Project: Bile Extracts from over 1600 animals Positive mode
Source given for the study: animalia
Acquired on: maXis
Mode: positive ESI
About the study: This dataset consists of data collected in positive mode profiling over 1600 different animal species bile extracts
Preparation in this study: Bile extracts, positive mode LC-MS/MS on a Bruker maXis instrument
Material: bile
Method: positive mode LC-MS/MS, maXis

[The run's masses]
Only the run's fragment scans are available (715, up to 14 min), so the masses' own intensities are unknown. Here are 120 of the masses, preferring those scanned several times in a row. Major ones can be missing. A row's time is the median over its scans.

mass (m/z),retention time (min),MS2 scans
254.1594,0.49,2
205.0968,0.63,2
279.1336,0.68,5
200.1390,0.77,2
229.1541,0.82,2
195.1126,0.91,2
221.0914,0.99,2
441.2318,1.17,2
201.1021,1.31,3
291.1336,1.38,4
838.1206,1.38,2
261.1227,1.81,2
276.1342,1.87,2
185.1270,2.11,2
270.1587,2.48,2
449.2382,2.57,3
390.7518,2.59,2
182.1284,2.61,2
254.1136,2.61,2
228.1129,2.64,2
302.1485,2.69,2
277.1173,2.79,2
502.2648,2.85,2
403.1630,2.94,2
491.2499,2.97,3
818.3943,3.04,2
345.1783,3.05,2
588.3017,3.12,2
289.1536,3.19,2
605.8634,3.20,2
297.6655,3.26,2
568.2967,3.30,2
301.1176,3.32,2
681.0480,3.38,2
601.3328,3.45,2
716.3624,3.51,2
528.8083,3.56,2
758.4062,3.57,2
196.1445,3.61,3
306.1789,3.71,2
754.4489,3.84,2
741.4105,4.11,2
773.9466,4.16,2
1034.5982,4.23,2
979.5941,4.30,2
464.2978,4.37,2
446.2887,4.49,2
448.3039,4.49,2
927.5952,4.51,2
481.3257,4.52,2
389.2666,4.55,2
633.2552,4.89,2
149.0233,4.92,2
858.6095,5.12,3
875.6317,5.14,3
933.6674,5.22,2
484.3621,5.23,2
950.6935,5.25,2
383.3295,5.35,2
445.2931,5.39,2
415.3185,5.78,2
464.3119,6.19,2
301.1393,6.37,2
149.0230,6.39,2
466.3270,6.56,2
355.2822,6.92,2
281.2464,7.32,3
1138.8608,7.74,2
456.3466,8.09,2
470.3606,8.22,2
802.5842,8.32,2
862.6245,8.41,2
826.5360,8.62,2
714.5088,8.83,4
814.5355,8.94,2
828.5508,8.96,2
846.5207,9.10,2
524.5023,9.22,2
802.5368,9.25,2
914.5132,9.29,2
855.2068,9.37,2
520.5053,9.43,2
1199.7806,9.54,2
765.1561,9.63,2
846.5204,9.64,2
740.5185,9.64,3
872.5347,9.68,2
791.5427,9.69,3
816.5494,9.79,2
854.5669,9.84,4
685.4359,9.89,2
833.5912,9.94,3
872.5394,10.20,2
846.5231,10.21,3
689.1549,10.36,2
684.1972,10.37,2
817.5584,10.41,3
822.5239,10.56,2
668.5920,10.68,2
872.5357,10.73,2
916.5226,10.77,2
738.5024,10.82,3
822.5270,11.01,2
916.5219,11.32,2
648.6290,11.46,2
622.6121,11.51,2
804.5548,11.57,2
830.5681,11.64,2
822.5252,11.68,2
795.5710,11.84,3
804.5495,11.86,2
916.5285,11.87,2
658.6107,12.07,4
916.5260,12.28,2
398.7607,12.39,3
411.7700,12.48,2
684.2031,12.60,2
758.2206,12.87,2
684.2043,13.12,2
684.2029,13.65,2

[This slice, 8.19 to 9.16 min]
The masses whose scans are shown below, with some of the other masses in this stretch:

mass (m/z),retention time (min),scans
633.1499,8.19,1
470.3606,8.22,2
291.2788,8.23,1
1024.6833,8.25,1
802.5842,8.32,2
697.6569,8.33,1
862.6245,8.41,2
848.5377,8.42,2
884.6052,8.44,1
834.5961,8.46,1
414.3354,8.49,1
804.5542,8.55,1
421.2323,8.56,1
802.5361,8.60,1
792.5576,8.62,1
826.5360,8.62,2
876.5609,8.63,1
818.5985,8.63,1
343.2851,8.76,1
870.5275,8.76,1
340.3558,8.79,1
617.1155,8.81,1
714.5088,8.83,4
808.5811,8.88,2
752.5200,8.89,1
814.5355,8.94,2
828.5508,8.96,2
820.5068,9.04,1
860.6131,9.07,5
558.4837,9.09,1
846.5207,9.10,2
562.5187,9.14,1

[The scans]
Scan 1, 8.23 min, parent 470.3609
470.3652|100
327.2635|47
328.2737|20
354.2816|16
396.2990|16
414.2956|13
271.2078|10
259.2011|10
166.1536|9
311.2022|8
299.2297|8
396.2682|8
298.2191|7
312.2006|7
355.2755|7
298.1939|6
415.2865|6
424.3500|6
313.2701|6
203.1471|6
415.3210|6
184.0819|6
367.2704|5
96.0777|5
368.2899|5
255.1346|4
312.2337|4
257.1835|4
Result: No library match. No formula scored well. Mass differences fit C4H8 to 414.2956.

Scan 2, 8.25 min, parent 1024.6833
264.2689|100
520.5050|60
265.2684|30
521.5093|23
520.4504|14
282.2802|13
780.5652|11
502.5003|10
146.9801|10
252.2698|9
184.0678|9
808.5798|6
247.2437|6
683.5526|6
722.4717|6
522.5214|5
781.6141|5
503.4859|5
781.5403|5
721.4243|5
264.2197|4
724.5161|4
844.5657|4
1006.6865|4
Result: Tentatively iGb3Cer d18:1/16:0, CCCCCCCCCCCCCC=CC(O)C(COC1OC(CO)C(OC2OC(CO)C(O)C(OC3OC(CO)C(O)C(O)C3O)C2O)C(O)C1O)NC(=O)CCCCCCCCCCCCCCC or a related isomer (C52H97NO18, [M+H]+). Some main peaks are unassigned, so the spectrum may be mixed.

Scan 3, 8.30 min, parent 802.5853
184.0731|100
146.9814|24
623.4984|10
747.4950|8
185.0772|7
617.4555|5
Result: C44H85NO9P+; most likely C44H84NO9P as [M+H]+. No structure assigned. Confidence 0.86. Likely class: Glycerophospholipids.
Annotated peaks: 184.0731: C5H15NO4P+

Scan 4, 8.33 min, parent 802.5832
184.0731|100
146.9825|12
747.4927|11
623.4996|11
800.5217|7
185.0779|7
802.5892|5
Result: C44H85NO9P+; most likely C44H84NO9P as [M+H]+. No structure assigned. Confidence 0.85. Likely class: Glycerophospholipids.
Annotated peaks: 802.5892: C44H85NO9P+ precursor; 184.0731: C5H15NO4P+; 146.9825: C4H4O4P+

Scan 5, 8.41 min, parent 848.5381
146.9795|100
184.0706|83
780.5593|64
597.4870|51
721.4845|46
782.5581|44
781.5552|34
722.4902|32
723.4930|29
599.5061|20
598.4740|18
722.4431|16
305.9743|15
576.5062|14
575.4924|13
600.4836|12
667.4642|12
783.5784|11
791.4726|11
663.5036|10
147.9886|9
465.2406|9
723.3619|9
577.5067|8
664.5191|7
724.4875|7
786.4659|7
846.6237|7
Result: Best ion formula, uncertain: C45H80NNaO10P+. Another ion of the same compound would help confirm this. Confidence 0.72.
Annotated peaks: 791.4726: C42H73NaO10P+; 722.4431: C39H65NO9P+

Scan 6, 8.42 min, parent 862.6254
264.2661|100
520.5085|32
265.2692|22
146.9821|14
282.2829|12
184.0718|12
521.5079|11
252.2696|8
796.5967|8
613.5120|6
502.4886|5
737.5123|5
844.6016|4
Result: C46H87NO13, [M+H]+: Hex2Cer 18:1;O2/16:0 or an isomer (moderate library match). Double-bond positions are not determined. Belongs to dihexosylceramide.
Annotated peaks: 520.5085: C34H66NO2+; 264.2661: C18H34N+; 252.2696: C17H34N+

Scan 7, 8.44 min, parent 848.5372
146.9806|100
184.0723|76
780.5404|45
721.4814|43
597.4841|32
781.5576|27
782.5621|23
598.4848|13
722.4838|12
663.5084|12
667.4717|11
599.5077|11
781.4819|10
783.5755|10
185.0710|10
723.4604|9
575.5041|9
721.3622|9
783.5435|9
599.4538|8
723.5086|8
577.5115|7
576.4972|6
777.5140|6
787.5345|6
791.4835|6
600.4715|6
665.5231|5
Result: Best ion formula, uncertain: C45H80NNaO10P+. Another ion of the same compound would help confirm this. Confidence 0.50.
Annotated peaks: 791.4835: C42H73NaO10P+; 783.5435: C44H80O9P+; 599.5077: C34H73NaO4P+; 146.9806: C2H5NaO4P+

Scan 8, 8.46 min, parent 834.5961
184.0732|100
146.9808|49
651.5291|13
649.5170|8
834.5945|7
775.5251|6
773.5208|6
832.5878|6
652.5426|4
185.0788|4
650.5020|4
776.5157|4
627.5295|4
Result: C48H85NO8P+; most likely C48H84NO8P as [M+H]+. No structure assigned. Confidence 0.84. Likely class: Glycerophospholipids.
Annotated peaks: 776.5157: C44H75NO8P+; 775.5251: C45H76O8P+

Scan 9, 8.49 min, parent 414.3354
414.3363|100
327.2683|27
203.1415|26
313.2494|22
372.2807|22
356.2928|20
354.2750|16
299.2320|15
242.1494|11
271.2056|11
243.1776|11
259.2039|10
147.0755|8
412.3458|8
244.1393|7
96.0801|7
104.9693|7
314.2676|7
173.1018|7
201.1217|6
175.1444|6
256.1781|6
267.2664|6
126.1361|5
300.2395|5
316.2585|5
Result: Best ion formula, uncertain: C27H44NO2+. Confidence 0.84.
Annotated peaks: 414.3363: C27H44NO2+ precursor; 356.2928: C24H38NO+; 354.2750: C24H36NO+; 327.2683: C23H35O+; 313.2494: C22H33O+; 271.2056: C19H27O+; 267.2664: C18H35O+; 259.2039: C18H27O+; 203.1415: C14H19O+; 96.0801: C6H10N+
Possible structures for C27H43NO2 [M+H]+ (probability): 0.06 Solasodine, CC1CCC2(NC1)OC1CC3C4CC=C5CC(O)CCC5(C)C4CCC3(C)C1C2C; 0.04 CC1CCC2(NC1)OC1CC3C4CC=C5CC(O)CCC5(C)C4CCC3C1(C)C2C; 0.03 5alpha-Spirosolan-3-on, CC1CCC2(NC1)OC1CC3C4CCC5CC(=O)CCC5(C)C4CCC3(C)C1C2C; 0.87 other

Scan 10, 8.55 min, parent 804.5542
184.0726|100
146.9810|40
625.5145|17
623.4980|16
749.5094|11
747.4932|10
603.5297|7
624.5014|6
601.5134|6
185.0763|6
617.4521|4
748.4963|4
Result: C46H79NO8P+; most likely C46H78NO8P as [M+H]+. No structure assigned. Confidence 0.72. Likely class: Glycerophospholipids. This scan alone may not settle the call.
Annotated peaks: 749.5094: C43H74O8P+; 747.4932: C43H72O8P+; 617.4521: C34H66O7P+; 184.0726: C5H15NO4P+

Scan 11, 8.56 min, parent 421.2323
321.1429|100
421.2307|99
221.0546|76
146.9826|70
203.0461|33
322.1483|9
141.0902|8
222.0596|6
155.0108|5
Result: C18H39NaO7P+; most likely C18H39O7P as [M+Na]+. No structure assigned. Confidence 0.98. Likely class: Organic phosphoric acids and derivatives.
Annotated peaks: 421.2307: C18H39NaO7P+ precursor; 321.1429: C12H27NaO6P+; 141.0902: C8H13O2+
Possible structures for C18H39O7P [M+Na]+ (probability): 0.17 Tri(butoxyethyl)phosphate, CCCCOCCOP(=O)(OCCOCCCC)OCCOCCCC; 0.83 other

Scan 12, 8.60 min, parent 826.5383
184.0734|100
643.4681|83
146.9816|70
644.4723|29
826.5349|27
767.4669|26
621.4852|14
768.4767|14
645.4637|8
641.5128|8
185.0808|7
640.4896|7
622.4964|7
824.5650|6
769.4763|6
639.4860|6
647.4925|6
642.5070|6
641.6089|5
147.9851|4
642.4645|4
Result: Elutes with scan 10, and the two masses fit one molecule, C46H78NO8P, as [M+H]+ there and [M+Na]+ here. Going by this scan only: A weak lead: PC 40:9;O, C48H78NO9P, [M+H-H2O]+. This scan alone may not settle the call. Confidence 0.62.
Annotated peaks: 826.5349: C48H77NO8P+ precursor; 769.4763: C45H70O8P+; 767.4669: C45H68O8P+; 185.0808: C9H13O4+

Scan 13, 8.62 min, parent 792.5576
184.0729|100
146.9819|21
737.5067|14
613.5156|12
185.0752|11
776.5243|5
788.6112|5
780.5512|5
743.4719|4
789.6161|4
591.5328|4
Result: Best ion formula, uncertain: C45H79NO8P+.
Annotated peaks: 776.5243: C44H75NO8P+; 737.5067: C42H74O8P+; 613.5156: C40H69O4+; 591.5328: C38H71O4+; 184.0729: C5H15NO4P+

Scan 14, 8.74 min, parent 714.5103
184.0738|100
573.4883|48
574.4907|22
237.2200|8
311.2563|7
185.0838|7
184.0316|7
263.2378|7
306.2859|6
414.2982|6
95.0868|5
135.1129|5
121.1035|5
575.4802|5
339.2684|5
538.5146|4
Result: Best ion formula, uncertain: C39H73NO8P+. Confidence 0.81. Likely class: Glycerophospholipids.
Annotated peaks: 575.4802: C33H68O5P+; 573.4883: C37H65O4+; 538.5146: C34H68NO3+; 414.2982: C19H45NO6P+; 339.2684: C24H35O+; 311.2563: C19H35O3+; 263.2378: C18H31O+; 237.2200: C16H29O+

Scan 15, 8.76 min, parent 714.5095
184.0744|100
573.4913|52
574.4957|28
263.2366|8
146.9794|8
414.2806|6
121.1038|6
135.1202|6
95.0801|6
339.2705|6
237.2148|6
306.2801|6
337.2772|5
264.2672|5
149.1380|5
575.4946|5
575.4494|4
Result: Best ion formula, uncertain: C39H73NO8P+. Confidence 0.85. Likely class: Glycerophospholipids.
Annotated peaks: 574.4957: C33H69NO4P+; 573.4913: C37H65O4+; 306.2801: C20H36NO+; 264.2672: C18H34N+; 263.2366: C18H31O+

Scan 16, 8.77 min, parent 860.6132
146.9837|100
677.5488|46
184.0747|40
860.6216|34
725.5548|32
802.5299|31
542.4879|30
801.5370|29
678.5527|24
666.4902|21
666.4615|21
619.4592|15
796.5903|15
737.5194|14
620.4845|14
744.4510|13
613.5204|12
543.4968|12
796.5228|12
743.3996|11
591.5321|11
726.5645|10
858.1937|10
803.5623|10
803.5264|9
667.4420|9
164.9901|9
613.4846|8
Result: C50H87NO8P+; most likely C50H86NO8P as [M+H]+. No structure assigned. Confidence 0.76. Likely class: Glycerophospholipids.
Annotated peaks: 860.6216: C50H87NO8P+ precursor; 803.5623: C47H80O8P+; 802.5299: C46H77NO8P+; 801.5370: C47H78O8P+; 796.5903: C49H83NO5P+; 613.5204: C40H69O4+; 613.4846: C39H65O5+; 591.5321: C38H71O4+; 543.4968: C33H67O5+; 184.0747: C12H10NO+; 146.9837: C4H4O4P+

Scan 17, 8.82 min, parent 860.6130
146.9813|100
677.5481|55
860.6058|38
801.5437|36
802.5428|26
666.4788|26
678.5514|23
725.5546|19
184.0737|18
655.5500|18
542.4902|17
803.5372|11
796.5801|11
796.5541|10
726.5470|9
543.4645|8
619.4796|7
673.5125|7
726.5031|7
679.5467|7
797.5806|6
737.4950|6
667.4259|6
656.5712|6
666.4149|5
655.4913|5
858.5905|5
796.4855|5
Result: Best ion formula, uncertain: C50H87NO8P+. Confidence 0.76. Likely class: Glycerophospholipids.
Annotated peaks: 860.6058: C50H87NO8P+ precursor; 802.5428: C46H77NO8P+; 801.5437: C47H78O8P+; 797.5806: C49H82O6P+; 796.5801: C45H83NO8P+; 796.5541: C48H79NO6P+; 726.5031: C40H73NO8P+; 673.5125: C38H74O7P+; 667.4259: C37H64O8P+; 666.4788: C38H69NO6P+; 666.4149: C36H61NO8P+; 619.4796: C38H68O4P+; 542.4902: C36H64NO2+

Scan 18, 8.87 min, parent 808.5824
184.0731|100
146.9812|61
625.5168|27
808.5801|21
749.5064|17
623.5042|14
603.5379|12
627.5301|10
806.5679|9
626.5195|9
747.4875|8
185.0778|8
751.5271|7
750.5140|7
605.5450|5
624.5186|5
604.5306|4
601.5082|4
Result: Probably PC 38:5, C46H82NO8P, as [M+H]+. This scan alone may not settle the call. Confidence 0.75.
Annotated peaks: 808.5801: C46H83NO8P+ precursor; 751.5271: C43H76O8P+; 749.5064: C43H74O8P+; 604.5306: C38H70NO4+; 603.5379: C39H71O4+; 184.0731: C5H15NO4P+

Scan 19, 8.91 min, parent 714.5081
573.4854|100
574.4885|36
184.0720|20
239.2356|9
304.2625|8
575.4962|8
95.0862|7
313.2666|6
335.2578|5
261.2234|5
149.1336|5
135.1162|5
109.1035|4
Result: The ion is C39H73NO8P+. Confidence 1.00. Likely class: Glycerophospholipids.
Annotated peaks: 573.4854: C37H65O4+; 335.2578: C21H35O3+; 304.2625: C20H34NO+; 239.2356: C16H31O+; 184.0720: C5H15NO4P+; 135.1162: C10H15+; 95.0862: C7H11+

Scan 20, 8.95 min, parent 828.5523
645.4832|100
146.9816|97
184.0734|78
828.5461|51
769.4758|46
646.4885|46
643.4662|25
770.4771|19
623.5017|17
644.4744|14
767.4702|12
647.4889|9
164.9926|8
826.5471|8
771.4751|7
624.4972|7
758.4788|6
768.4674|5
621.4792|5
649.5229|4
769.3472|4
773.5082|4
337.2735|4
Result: The ion is C46H80NNaO8P+. Confidence 0.98. Likely class: Glycerophospholipids.
Annotated peaks: 828.5461: C46H80NNaO8P+ precursor; 769.4758: C43H71NaO8P+; 337.2735: C21H37O3+; 146.9816: C2H5NaO4P+

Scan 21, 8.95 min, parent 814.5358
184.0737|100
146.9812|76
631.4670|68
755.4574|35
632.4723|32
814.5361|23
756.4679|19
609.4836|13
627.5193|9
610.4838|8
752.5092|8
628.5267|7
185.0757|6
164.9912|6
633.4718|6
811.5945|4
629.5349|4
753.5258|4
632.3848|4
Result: Best ion formula, uncertain: C45H78NNaO8P+. Confidence 0.54. Likely class: Glycerophospholipids.
Annotated peaks: 814.5361: C45H78NNaO8P+ precursor; 755.4574: C42H69NaO8P+; 164.9912: C2H7NaO5P+; 146.9812: C2H5NaO4P+

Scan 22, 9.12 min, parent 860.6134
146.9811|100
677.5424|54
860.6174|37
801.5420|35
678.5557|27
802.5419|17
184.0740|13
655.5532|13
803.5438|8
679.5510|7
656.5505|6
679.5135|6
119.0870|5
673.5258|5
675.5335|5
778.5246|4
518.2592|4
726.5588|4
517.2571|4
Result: Best ion formula, uncertain: C50H87NO8P+. Confidence 0.76. Likely class: Glycerophospholipids.
Annotated peaks: 860.6174: C50H87NO8P+ precursor; 802.5419: C46H77NO8P+; 801.5420: C47H78O8P+; 673.5258: C42H74O4P+

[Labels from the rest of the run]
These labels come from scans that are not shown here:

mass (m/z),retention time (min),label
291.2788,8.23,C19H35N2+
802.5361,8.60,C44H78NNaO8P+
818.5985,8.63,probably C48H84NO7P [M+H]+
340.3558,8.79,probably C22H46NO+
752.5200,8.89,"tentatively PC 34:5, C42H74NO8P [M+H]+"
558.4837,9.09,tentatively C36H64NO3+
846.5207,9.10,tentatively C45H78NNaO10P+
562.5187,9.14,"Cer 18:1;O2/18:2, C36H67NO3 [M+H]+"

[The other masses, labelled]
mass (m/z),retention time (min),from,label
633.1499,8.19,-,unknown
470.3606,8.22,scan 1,unknown
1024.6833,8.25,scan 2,"tentatively iGb3Cer d18:1/16:0 or an isomer, C52H97NO18 [M+H]+ (the spectrum may be mixed)"
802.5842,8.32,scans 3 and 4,probably C44H84NO9P [M+H]+
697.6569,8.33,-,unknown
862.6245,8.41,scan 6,"tentatively Hex2Cer 18:1;O2/16:0 or an isomer, C46H87NO13 [M+H]+"
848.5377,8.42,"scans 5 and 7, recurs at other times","tentatively C45H80NNaO10P+ (perhaps background, or a peak's tail)"
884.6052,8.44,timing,probably [M+Na]+ of the molecule that gives 862.6245 (tentatively Hex2Cer 18:1;O2/16:0 or an isomer)
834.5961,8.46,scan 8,probably C48H84NO8P [M+H]+
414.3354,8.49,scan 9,tentatively C27H44NO2+
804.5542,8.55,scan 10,probably C46H78NO8P [M+H]+
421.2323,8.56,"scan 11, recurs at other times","probably C18H39O7P [M+Na]+ (perhaps background, or a peak's tail)"
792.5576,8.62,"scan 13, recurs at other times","tentatively C45H79NO8P+ (perhaps background, or a peak's tail)"
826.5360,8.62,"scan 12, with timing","tentatively PC 40:9;O, C48H78NO9P [M+H-H2O]+, though it may just be [M+Na]+ of the molecule that gives 804.5542 (C46H78NO8P)"
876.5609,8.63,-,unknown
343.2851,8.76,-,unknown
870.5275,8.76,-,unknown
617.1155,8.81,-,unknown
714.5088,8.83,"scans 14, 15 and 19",tentatively C39H73NO8P+
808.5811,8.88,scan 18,"likely PC 38:5, C46H82NO8P [M+H]+"
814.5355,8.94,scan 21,tentatively C45H78NNaO8P+
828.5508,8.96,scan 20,C46H80NNaO8P+
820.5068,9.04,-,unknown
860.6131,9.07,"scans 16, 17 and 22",probably C50H86NO8P [M+H]+

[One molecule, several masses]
- At 8.41 min, 2 masses probably come from one molecule, tentatively Hex2Cer 18:1;O2/16:0 or an isomer (C46H87NO13): 862.6245 [M+H]+ and 884.6052 [M+Na]+.